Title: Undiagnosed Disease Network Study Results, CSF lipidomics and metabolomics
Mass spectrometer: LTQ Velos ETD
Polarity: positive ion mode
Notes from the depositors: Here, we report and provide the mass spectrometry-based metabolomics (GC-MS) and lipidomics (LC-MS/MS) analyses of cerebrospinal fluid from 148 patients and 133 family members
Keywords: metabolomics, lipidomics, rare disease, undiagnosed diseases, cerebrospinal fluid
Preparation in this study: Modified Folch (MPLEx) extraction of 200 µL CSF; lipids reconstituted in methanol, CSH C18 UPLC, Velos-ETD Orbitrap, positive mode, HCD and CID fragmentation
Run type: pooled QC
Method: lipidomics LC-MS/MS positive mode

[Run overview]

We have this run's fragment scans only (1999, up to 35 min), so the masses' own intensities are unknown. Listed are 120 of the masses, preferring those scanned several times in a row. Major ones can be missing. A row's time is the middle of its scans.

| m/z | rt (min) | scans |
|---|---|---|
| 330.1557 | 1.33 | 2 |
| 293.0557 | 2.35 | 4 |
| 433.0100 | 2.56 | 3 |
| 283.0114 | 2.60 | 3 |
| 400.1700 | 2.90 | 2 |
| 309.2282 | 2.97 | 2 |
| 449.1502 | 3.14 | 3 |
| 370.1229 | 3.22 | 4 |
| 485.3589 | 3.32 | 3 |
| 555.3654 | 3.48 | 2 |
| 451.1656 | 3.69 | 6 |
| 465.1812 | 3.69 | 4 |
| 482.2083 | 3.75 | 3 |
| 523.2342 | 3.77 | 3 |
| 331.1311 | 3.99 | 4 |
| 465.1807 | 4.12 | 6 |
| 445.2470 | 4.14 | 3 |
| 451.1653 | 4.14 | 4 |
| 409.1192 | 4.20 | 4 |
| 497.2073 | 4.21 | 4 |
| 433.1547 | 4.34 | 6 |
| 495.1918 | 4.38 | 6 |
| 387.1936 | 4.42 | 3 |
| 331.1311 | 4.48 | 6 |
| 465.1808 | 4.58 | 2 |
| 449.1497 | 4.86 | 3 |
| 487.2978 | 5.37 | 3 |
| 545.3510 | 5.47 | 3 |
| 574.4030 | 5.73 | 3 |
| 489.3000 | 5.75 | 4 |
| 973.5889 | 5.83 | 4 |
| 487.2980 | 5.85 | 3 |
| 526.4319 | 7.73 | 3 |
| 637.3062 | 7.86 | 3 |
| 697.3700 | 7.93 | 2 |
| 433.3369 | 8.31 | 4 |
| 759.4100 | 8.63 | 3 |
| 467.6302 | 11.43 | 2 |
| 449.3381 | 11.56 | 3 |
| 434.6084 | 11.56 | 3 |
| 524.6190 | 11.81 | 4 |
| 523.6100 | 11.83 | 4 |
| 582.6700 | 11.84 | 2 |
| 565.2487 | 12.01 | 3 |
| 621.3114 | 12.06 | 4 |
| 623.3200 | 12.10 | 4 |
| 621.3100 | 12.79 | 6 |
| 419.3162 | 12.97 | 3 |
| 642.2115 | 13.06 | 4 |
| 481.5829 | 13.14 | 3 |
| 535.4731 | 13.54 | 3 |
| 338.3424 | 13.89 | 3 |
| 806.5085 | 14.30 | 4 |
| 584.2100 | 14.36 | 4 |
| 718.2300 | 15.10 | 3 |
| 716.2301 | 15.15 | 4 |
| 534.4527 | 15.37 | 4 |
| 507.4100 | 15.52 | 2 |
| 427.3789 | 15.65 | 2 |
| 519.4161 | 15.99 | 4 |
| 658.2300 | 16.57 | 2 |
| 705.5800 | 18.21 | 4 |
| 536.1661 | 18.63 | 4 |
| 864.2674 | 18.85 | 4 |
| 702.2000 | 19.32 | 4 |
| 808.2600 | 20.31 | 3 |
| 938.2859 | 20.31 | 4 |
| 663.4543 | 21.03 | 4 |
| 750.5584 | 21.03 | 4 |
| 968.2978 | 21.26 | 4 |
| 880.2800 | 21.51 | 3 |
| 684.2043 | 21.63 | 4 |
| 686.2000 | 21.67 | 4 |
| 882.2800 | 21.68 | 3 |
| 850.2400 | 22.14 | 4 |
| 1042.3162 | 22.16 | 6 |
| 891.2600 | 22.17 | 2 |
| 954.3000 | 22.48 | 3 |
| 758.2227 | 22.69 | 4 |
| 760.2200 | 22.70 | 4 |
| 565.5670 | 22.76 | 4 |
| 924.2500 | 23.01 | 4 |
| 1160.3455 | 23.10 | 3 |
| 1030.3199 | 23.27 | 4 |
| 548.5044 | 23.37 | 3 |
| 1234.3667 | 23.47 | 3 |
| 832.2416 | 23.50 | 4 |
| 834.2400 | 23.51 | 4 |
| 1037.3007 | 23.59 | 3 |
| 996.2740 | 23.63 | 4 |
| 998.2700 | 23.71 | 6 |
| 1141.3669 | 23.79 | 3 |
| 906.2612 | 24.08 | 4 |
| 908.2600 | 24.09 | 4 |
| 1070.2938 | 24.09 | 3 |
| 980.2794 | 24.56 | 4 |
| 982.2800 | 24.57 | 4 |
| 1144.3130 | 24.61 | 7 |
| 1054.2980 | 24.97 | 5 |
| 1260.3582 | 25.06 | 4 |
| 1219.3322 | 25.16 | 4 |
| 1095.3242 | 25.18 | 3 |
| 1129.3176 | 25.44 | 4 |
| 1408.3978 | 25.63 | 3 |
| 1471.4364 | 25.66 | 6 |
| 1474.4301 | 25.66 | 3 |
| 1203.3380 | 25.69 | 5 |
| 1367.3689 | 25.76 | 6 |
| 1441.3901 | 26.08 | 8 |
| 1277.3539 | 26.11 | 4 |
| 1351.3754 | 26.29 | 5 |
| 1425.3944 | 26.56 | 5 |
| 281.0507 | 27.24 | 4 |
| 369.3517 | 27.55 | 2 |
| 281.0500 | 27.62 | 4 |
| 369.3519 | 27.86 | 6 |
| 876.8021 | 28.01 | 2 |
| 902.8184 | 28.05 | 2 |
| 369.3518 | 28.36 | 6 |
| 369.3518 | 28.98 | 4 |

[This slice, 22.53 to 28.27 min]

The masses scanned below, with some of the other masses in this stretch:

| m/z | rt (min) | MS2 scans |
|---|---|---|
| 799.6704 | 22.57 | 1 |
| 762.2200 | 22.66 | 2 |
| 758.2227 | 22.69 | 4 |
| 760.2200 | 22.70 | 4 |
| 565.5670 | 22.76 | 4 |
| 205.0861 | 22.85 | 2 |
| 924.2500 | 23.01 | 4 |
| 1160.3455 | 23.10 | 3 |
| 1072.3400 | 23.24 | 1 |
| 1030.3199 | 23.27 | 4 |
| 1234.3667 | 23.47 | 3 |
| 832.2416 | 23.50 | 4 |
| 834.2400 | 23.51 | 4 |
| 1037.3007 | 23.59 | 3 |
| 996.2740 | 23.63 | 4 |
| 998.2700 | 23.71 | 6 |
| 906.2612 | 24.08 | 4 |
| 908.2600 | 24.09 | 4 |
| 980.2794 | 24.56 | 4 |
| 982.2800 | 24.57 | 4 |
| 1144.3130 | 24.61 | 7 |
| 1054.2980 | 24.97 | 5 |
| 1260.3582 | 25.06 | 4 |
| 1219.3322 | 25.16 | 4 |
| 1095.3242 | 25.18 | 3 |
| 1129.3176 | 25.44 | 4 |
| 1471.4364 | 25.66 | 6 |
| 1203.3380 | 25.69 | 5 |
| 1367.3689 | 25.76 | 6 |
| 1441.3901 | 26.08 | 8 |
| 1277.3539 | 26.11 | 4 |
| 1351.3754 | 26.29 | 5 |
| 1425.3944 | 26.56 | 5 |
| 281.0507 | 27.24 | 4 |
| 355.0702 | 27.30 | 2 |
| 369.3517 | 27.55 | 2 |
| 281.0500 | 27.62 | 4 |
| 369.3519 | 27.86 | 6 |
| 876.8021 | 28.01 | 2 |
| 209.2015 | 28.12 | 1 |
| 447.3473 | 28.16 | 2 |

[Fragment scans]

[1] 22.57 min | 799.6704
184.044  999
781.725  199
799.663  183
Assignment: Probably SM 41:2;O2, C46H91N2O6P, as [M+H]+. A better scan would help confirm this. (p = 0.87)

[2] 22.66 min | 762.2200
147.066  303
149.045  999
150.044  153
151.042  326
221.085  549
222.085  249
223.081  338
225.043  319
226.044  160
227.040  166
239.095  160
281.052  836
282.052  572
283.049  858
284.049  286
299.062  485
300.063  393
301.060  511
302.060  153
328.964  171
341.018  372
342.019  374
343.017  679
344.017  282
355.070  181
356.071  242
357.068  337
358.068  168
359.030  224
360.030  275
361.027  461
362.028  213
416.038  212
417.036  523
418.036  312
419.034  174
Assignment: Low-mass fragments fit 149.045 C5H9O5+, 147.066 C6H11O4+.

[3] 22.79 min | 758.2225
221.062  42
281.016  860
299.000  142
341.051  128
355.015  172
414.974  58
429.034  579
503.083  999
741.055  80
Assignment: Likely siloxane background ion. A better scan would help confirm this. (p = 0.93)

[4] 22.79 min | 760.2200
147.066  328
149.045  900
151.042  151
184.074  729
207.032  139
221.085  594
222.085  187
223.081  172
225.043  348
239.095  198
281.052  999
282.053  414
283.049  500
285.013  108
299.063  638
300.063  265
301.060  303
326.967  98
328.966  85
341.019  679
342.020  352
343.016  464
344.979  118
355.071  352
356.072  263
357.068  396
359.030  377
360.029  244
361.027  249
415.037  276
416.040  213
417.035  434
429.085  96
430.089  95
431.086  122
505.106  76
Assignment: Low-mass fragments fit 149.045 C5H9O5+, 147.066 C6H11O4+.

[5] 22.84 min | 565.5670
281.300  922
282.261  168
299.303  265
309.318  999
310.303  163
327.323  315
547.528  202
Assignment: Ion formula C36H73N2O2+; adduct and structure open. A better scan would help confirm this. Much of the strong signal is not assigned to this ion.

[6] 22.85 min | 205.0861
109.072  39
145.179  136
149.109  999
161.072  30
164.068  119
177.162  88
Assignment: Ion formula C12H13O3+; adduct and structure open. A better scan would help confirm this. Much of the strong signal is not assigned to this ion.

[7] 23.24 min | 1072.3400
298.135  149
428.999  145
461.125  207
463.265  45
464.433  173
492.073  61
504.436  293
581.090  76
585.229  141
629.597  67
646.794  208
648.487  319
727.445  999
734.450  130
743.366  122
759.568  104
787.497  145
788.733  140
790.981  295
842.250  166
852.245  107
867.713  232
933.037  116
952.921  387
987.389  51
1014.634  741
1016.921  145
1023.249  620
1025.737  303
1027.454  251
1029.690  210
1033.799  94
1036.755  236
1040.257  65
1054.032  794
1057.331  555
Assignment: Best ion formula, uncertain: C39H70KN7O17P3S+.

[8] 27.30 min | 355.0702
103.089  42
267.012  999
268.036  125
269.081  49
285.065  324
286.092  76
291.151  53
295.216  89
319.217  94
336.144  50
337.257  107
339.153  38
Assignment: Likely siloxane background ion. A better scan would help confirm this. (p = 0.93)

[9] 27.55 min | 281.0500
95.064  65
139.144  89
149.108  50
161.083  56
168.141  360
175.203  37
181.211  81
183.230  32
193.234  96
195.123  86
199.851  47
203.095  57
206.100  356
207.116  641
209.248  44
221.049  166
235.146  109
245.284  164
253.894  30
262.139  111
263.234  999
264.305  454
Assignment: No annotation.

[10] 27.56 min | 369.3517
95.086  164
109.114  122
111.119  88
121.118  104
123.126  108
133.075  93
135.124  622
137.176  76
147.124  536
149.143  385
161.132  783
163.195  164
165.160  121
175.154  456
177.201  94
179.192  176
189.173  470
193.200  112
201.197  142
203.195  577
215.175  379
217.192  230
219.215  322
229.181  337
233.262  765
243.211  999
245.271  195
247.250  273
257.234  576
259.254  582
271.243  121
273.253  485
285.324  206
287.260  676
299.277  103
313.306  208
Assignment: Best ion formula, uncertain: C27H45+. Much of the strong signal is not assigned to this ion.

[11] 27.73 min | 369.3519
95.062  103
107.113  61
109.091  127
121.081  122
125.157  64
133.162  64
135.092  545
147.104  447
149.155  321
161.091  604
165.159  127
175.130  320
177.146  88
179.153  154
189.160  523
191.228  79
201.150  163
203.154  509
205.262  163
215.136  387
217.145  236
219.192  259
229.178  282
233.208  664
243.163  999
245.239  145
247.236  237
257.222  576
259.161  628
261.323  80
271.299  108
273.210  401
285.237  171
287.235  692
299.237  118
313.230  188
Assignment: Ion formula C27H45+; adduct and structure open. A better scan would help confirm this. Much of the strong signal is not assigned to this ion.

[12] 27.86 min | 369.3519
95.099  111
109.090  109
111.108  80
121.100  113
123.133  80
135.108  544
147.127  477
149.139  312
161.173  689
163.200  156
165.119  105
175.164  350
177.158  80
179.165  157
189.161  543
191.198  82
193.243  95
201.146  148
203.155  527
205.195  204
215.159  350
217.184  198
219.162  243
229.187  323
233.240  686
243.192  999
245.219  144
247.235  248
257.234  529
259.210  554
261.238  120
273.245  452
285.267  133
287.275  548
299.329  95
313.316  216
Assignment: Best ion formula, uncertain: C27H45+. A better scan would help confirm this. Much of the strong signal is not assigned to this ion.

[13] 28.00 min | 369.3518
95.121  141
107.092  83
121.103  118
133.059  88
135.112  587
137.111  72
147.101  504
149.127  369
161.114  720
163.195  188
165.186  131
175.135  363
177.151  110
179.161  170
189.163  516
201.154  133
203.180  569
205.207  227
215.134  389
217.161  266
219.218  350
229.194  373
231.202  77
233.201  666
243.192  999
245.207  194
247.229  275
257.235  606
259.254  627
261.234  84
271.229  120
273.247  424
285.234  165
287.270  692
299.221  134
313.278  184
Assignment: Best ion formula, uncertain: C27H45+. A better scan would help confirm this. Much of the strong signal is not assigned to this ion.

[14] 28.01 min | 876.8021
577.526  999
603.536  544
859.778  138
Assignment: Ion formula C55H106NO6+; adduct and structure open.

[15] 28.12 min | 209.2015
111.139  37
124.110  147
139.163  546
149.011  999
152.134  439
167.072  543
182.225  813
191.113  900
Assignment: Ion formula C13H25N2+; adduct and structure open. A better scan would help confirm this. Much of the strong signal is not assigned to this ion.

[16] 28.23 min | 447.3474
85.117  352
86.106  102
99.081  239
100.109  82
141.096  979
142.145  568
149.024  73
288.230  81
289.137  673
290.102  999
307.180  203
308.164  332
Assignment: Likely formula C28H46O4 ([M+H]+, ion C28H47O4+). Much of the strong signal is not assigned to this ion.

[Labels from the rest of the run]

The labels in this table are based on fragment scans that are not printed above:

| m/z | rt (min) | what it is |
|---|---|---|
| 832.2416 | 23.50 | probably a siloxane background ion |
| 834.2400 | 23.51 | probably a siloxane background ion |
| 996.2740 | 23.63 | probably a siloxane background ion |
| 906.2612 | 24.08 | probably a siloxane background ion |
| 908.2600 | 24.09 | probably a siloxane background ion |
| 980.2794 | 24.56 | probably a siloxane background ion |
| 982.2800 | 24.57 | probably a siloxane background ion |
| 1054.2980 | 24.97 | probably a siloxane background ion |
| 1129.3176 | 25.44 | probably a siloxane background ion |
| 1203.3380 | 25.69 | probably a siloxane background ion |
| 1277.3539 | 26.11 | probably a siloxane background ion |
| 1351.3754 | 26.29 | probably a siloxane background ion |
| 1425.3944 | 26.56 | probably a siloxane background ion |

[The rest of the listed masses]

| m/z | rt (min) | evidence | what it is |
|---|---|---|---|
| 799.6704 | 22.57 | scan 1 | likely SM 41:2;O2, C46H91N2O6P [M+H]+ |
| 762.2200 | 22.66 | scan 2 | unknown |
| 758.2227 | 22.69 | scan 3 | probably a siloxane background ion |
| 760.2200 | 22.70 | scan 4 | unknown |
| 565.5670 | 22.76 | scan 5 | probably C36H73N2O2+ (the spectrum may be mixed) |
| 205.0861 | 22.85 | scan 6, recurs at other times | probably C12H13O3+ (the spectrum may be mixed) (perhaps background, or a peak's tail) |
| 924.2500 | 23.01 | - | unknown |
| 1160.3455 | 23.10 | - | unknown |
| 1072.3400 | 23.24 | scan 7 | tentatively C39H70KN7O17P3S+ |
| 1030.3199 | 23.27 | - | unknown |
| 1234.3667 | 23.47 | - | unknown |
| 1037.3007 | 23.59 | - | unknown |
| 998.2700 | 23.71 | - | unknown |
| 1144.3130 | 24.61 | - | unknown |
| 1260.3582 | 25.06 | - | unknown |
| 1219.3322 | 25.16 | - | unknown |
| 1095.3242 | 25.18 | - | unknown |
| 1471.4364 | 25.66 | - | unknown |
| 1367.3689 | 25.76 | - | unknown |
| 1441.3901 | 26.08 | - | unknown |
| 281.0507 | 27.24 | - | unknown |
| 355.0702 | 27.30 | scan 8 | probably a siloxane background ion |
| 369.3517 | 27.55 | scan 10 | tentatively C27H45+ (the spectrum may be mixed) |
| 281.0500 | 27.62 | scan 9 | unknown |
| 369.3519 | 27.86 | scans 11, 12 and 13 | probably C27H45+ (the spectrum may be mixed) |
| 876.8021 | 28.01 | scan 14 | probably C55H106NO6+ |
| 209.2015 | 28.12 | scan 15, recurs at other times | probably C13H25N2+ (the spectrum may be mixed) (perhaps background, or a peak's tail) |
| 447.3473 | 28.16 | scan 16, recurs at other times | probably C28H46O4 [M+H]+ (the spectrum may be mixed) (perhaps background, or a peak's tail) |